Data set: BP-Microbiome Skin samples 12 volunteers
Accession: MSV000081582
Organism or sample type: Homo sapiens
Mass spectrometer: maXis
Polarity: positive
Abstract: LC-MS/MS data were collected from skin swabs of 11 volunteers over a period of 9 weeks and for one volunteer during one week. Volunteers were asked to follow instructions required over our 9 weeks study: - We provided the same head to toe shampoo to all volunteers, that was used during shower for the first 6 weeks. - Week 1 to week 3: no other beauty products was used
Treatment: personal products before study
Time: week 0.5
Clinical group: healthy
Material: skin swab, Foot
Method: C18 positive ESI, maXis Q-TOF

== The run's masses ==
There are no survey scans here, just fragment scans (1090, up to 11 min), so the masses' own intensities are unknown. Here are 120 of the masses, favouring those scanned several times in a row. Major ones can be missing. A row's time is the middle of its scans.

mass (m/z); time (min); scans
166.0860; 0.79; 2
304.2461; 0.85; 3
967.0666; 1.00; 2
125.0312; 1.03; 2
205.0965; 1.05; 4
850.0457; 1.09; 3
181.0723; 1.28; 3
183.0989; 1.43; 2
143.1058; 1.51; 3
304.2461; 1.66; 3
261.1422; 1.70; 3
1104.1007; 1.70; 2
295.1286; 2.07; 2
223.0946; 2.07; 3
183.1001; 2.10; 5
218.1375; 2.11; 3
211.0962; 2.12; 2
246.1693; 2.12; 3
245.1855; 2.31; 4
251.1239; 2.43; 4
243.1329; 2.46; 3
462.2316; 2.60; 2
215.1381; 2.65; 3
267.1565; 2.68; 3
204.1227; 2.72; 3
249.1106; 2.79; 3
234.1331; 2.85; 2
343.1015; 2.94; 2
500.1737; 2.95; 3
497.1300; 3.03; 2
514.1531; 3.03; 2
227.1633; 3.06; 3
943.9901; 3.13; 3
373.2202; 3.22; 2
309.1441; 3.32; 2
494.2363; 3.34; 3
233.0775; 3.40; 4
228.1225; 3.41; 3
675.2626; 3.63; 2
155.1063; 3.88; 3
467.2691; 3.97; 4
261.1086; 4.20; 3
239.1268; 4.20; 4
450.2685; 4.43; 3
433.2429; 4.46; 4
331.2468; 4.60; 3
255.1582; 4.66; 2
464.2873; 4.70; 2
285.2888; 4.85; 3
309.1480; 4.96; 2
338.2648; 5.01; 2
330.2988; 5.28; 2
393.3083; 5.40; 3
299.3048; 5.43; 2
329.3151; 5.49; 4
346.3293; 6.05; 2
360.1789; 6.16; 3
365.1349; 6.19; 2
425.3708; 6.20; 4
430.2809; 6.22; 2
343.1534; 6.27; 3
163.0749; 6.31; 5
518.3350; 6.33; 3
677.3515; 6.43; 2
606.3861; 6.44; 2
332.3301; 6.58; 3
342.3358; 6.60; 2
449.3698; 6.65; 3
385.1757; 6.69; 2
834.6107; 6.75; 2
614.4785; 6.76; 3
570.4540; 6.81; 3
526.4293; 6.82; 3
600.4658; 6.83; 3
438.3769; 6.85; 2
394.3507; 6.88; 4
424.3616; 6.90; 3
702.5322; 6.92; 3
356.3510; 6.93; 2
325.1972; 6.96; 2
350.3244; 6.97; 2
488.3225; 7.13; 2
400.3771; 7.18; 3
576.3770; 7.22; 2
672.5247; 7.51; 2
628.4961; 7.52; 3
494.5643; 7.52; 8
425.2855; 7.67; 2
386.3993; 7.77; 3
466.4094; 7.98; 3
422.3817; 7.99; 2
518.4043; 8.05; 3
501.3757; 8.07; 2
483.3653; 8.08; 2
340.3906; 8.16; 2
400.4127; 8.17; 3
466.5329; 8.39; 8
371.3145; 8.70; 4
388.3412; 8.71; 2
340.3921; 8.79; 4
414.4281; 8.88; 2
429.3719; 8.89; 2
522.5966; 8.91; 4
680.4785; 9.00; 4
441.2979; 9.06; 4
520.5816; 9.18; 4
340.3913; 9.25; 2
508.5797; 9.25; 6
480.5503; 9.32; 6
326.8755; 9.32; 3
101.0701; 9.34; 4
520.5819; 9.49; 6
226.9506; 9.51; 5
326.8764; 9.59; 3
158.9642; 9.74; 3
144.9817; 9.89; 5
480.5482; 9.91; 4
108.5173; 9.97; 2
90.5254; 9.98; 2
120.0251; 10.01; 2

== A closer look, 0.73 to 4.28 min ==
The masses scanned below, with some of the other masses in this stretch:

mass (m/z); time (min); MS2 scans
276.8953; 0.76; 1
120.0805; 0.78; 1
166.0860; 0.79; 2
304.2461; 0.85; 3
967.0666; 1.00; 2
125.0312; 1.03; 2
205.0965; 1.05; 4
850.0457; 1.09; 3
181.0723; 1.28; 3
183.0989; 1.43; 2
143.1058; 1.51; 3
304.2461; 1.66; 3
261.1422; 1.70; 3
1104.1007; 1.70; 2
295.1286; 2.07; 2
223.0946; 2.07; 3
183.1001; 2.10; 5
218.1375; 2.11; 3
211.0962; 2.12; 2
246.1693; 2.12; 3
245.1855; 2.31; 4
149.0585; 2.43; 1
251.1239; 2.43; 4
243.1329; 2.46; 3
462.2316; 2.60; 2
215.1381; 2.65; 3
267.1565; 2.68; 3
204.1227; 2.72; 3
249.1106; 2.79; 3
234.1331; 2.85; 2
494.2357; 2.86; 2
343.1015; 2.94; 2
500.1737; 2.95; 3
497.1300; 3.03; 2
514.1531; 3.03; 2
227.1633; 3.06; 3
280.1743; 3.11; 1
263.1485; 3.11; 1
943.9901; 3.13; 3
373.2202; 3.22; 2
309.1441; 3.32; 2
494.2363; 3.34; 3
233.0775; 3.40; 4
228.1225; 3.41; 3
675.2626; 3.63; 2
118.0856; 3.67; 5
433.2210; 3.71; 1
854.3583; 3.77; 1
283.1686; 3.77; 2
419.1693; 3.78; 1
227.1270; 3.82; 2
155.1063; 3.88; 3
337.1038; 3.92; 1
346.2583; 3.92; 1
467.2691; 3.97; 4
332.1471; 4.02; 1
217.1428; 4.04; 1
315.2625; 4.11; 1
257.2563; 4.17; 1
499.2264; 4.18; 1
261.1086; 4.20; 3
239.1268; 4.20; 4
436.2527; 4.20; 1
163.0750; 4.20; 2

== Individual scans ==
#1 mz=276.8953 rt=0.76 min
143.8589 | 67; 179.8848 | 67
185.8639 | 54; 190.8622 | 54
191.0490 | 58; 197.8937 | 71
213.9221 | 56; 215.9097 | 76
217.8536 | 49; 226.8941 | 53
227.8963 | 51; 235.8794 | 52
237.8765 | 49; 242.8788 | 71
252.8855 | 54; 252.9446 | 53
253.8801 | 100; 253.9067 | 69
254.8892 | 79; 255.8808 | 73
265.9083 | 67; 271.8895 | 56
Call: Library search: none. No formula scored well.

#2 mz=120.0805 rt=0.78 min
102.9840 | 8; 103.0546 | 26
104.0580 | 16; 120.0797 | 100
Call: Ion formula C8H10N+; adduct and structure open. Confidence 0.98.
Annotated peaks: 103.0546 C8H7+ loss of NH3 | 120.0797 C8H10N+ precursor

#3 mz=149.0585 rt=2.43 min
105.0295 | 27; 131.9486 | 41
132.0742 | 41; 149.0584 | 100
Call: Ion formula probably C9H9O2+. Possibly formed in the source.

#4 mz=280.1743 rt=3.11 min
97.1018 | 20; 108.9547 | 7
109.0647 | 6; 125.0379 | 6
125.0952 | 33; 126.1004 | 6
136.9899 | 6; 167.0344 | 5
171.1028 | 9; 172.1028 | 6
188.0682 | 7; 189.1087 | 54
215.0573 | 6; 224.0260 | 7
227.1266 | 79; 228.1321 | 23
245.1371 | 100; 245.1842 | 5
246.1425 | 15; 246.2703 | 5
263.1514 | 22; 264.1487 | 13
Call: A weak lead: MG 9:1;O2, C12H22O6, [M+NH4]+. A better scan would help confirm this. Confidence 0.54.
Annotated peaks: 97.1018 C7H13+ | 109.0647 C7H9O+ | 125.0952 C8H13O+ | 171.1028 C9H15O3+ | 227.1266 C12H19O4+ loss of 2 H2O + NH3 | 245.1371 C12H21O5+ loss of H2O + NH3

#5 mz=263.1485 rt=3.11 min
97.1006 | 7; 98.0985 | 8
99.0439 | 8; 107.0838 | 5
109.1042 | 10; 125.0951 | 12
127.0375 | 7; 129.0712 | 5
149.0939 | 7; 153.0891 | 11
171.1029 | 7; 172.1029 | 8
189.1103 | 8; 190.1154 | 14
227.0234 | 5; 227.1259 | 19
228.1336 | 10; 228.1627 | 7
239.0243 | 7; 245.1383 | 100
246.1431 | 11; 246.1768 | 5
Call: Elutes with scan 4, and together they fit one molecule, C12H22O6, as [M+NH4]+ there and [M+H]+ here. That would make the ion C12H23O6+.
Annotated peaks: 97.1006 C7H13+ | 99.0439 C5H7O2+ | 125.0951 C8H13O+ | 127.0375 C6H7O3+ | 129.0712 C10H9+ | 171.1029 C9H15O3+ loss of C3H8O3 | 189.1103 C9H17O4+ loss of C3H6O2 | 227.1259 C12H19O4+ loss of 2 H2O | 245.1383 C12H21O5+ loss of H2O

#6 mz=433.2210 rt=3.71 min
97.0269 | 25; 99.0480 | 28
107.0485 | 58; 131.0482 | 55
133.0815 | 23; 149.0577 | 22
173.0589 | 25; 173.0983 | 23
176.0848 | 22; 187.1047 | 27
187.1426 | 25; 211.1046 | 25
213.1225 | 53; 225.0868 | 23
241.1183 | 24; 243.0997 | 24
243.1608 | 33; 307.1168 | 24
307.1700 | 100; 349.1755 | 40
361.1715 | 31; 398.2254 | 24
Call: Ion formula probably C24H33O7+. A better scan would help confirm this. Much of the strong signal is not assigned to this ion.

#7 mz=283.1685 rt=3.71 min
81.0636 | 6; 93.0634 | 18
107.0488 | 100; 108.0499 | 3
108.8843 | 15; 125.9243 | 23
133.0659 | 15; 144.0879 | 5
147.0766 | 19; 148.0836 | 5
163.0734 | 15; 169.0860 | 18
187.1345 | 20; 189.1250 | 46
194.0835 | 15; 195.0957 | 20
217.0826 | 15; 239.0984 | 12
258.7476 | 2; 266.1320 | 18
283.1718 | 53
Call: Ion formula probably C19H23O2+. A better scan would help confirm this. Much of the strong signal is not assigned to this ion.

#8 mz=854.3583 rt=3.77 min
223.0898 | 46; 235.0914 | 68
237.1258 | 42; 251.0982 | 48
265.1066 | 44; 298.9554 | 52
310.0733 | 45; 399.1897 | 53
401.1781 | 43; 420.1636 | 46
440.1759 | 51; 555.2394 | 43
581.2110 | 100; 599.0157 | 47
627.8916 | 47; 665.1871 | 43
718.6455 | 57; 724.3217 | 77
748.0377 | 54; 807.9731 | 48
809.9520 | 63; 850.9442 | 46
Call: Ion formula probably C44H56NO16+. Another ion of the same compound would help confirm this. Confidence 0.81.
Annotated peaks: 237.1258 C17H17O+ | 265.1066 C14H17O5+ | 310.0733 C17H12NO5+ | 401.1781 C19H29O9+ | 420.1636 C21H26NO8+ | 440.1759 C17H30NO12+ | 581.2110 C24H37O16+ | 665.1871 C34H33O14+ | 724.3217 C35H50NO15+

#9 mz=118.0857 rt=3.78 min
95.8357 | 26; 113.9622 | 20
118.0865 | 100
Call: Ion formula probably C5H12NO2+. A better scan would help confirm this.

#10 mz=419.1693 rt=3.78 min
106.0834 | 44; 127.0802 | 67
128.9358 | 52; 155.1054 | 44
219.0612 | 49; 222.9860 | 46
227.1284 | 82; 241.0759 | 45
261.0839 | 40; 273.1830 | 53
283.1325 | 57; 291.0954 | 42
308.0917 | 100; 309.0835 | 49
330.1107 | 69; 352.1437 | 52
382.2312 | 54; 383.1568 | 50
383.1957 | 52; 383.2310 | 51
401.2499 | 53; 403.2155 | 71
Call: Ion formula C22H27O8+; adduct and structure open. A better scan would help confirm this. Much of the strong signal is not assigned to this ion.

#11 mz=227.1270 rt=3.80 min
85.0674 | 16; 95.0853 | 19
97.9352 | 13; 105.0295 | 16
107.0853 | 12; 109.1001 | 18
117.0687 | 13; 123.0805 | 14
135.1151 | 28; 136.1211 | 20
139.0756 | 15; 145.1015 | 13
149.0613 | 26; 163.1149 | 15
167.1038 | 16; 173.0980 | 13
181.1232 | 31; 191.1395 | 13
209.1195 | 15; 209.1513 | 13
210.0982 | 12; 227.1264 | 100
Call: Ion formula probably C12H19O4+.

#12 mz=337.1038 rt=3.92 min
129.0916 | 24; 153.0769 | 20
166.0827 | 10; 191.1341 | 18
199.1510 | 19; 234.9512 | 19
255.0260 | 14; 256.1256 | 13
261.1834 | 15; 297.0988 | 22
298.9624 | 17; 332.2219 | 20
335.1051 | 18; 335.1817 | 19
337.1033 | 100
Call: Ion formula probably C18H18NaO5+. Another ion of the same compound would help confirm this.

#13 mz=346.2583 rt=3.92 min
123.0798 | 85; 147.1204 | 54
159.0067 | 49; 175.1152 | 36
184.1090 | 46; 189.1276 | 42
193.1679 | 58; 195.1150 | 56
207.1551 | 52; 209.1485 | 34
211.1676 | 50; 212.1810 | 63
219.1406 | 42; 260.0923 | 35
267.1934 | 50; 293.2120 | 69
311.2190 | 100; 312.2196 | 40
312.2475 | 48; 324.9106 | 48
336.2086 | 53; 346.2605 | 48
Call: Ion formula probably C18H36NO5+. A better scan would help confirm this. Much of the strong signal is not assigned to this ion.

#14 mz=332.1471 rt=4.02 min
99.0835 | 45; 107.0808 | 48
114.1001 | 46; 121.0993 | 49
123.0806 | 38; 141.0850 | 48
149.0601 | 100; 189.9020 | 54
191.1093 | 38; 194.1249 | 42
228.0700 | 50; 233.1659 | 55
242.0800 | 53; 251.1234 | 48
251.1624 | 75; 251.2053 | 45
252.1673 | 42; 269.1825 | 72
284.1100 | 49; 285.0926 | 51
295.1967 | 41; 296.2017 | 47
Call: Ion formula probably C18H22NO5+. A better scan would help confirm this. Much of the strong signal is not assigned to this ion.

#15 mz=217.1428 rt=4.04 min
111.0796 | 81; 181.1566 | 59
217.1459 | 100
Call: Likely formula C11H20O4 ([M+H]+, ion C11H21O4+). A better scan would help confirm this. Confidence 0.74.
Ranked candidates for C11H20O4 [M+H]+: Undecanedioic acid, O=C(O)CCCCCCCCCC(=O)O: 27% | 9-hydroxy-10-oxoundecanoic acid, CC(=O)C(O)CCCCCCCC(=O)O: 5% | 3,7-dimethylnonanedioic acid, CC(CCCC(C)CC(=O)O)CC(=O)O: 5% | none of these: 63%
Annotated peaks: 111.0796 C7H11O+

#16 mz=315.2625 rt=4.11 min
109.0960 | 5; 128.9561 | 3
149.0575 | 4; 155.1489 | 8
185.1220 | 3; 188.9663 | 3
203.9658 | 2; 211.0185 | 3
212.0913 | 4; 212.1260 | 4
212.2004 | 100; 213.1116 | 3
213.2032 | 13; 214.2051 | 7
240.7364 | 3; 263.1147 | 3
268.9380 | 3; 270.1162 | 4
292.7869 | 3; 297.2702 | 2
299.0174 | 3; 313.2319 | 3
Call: Tentatively 2-[3-(decanoylamino)propyl-dimethylazaniumyl]acetate, CCCCCCCCCC(=O)NCCC[N+](C)(C)CC(=O)[O-] (C17H34N2O3, [M+H]+). A better scan would help confirm this. Confidence 0.62.
Ranked candidates for C17H34N2O3 [M+H]+: 2-[3-(decanoylamino)propyl-dimethylazaniumyl]acetate, CCCCCCCCCC(=O)NCCC[N+](C)(C)CC(=O)[O-]: 62% | none of these: 38%
Annotated peaks: 212.2004 C13H26NO+

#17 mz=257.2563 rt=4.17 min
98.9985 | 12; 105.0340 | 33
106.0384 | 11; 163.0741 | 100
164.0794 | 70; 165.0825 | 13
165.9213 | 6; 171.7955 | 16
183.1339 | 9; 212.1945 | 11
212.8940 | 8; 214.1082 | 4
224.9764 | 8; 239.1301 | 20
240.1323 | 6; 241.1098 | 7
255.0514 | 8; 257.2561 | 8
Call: Ion formula probably C15H33N2O+. A better scan would help confirm this. Much of the strong signal is not assigned to this ion.

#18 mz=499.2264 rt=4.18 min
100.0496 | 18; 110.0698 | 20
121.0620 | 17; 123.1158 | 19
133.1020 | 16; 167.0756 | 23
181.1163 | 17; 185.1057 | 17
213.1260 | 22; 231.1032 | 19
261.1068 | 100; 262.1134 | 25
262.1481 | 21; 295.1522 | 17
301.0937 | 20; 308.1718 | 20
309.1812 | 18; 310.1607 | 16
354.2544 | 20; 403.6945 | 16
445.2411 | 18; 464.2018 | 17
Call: Ion formula probably C26H36NaO8+. Another ion of the same compound would help confirm this. Much of the strong signal is not assigned to this ion.

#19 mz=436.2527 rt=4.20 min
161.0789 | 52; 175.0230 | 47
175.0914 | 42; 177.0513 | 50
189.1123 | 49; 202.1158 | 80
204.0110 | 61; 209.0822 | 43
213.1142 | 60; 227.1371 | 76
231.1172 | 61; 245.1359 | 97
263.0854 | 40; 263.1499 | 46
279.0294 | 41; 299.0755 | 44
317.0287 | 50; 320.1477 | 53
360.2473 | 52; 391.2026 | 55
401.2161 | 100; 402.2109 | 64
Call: Ion formula C20H38NO9+; adduct and structure open. A better scan would help confirm this.

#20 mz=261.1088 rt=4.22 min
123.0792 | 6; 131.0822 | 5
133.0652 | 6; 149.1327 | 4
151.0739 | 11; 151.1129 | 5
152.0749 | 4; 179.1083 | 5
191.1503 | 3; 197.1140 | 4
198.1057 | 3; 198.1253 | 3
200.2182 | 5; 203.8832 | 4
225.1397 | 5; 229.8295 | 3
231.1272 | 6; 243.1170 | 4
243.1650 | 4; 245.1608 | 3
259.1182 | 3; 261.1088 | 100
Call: Ion formula probably C13H18NaO4+. A better scan would help confirm this.

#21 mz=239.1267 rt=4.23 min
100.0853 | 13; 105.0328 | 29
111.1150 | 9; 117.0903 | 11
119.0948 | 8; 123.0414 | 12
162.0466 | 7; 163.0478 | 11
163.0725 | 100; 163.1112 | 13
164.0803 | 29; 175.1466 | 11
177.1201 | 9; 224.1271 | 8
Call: Ion formula C13H19O4+; adduct and structure open. A better scan would help confirm this. Much of the strong signal is not assigned to this ion.

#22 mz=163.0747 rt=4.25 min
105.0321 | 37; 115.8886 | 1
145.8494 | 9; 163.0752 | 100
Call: Ion formula probably C10H11O2+. Confidence 0.64.
Annotated peaks: 105.0321 C7H5O+ loss of C3H6O | 163.0752 C10H11O2+ precursor

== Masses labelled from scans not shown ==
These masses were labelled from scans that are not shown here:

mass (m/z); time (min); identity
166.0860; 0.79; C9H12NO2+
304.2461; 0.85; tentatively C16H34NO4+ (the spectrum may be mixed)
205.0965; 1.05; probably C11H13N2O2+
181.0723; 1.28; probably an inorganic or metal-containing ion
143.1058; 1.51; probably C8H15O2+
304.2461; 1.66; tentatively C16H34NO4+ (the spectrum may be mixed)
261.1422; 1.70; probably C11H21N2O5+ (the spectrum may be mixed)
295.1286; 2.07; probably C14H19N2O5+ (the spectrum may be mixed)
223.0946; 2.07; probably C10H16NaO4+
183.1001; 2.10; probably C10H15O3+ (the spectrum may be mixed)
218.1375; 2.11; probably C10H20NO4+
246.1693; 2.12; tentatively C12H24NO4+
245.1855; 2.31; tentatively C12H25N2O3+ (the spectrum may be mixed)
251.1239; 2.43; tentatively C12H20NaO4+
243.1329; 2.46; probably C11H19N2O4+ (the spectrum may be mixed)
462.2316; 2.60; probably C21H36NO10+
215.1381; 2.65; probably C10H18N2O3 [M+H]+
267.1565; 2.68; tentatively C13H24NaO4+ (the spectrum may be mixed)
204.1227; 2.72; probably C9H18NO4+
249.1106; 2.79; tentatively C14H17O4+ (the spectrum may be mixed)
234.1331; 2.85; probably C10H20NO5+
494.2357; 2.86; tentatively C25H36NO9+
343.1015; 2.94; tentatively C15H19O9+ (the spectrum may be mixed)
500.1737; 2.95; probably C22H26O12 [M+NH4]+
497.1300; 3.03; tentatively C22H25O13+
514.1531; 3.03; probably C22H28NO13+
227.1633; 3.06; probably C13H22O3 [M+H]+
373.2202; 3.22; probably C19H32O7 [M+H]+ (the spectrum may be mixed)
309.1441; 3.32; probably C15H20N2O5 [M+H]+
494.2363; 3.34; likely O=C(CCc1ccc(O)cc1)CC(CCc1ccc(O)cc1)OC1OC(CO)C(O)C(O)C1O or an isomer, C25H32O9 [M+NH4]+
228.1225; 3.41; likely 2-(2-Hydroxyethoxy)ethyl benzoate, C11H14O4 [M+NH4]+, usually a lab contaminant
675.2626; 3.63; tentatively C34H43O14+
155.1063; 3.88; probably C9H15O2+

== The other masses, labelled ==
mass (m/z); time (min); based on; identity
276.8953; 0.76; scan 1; unassigned
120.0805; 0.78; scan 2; C8H10N+
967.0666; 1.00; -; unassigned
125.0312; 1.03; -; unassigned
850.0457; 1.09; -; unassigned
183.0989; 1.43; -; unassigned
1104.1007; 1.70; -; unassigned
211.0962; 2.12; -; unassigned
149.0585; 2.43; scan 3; tentatively C9H9O2+
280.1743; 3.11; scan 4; tentatively MG 9:1;O2, C12H22O6 [M+NH4]+
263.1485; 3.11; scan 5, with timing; probably [M+H]+ of the molecule that gives 280.1743 (tentatively MG 9:1;O2)
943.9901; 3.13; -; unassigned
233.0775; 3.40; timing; probably [M+Na]+ of the molecule that gives 228.1225 (likely 2-(2-Hydroxyethoxy)ethyl benzoate), usually a lab contaminant
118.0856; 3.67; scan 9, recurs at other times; tentatively C5H12NO2+ (perhaps background, or a peak's tail)
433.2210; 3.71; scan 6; tentatively C24H33O7+ (the spectrum may be mixed)
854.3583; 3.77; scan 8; tentatively C44H56NO16+
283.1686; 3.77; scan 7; tentatively C19H23O2+ (the spectrum may be mixed)
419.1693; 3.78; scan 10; probably C22H27O8+ (the spectrum may be mixed)
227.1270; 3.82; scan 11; tentatively C12H19O4+
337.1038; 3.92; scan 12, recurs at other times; tentatively C18H18NaO5+ (perhaps background, or a peak's tail)
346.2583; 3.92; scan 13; tentatively C18H36NO5+ (the spectrum may be mixed)
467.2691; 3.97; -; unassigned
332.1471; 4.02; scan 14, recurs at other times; tentatively C18H22NO5+ (the spectrum may be mixed) (perhaps background, or a peak's tail)
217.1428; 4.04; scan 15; probably C11H20O4 [M+H]+
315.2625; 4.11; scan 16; tentatively 2-[3-(decanoylamino)propyl-dimethylazaniumyl]acetate, C17H34N2O3 [M+H]+, usually a lab contaminant
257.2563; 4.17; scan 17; tentatively C15H33N2O+ (the spectrum may be mixed)
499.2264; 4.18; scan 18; tentatively C26H36NaO8+ (the spectrum may be mixed)
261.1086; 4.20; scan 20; tentatively C13H18NaO4+
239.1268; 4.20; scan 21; probably C13H19O4+ (the spectrum may be mixed)
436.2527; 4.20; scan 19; probably C20H38NO9+
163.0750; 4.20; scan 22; tentatively C10H11O2+

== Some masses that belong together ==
- At 3.11 min, 2 masses probably come from one molecule, tentatively MG 9:1;O2 (C12H22O6): 280.1743 [M+NH4]+ and 263.1485 [M+H]+.
- At 3.41 min, 2 masses probably come from one molecule, likely 2-(2-Hydroxyethoxy)ethyl benzoate (C11H14O4), usually a lab contaminant: 228.1225 [M+NH4]+ and 233.0775 [M+Na]+.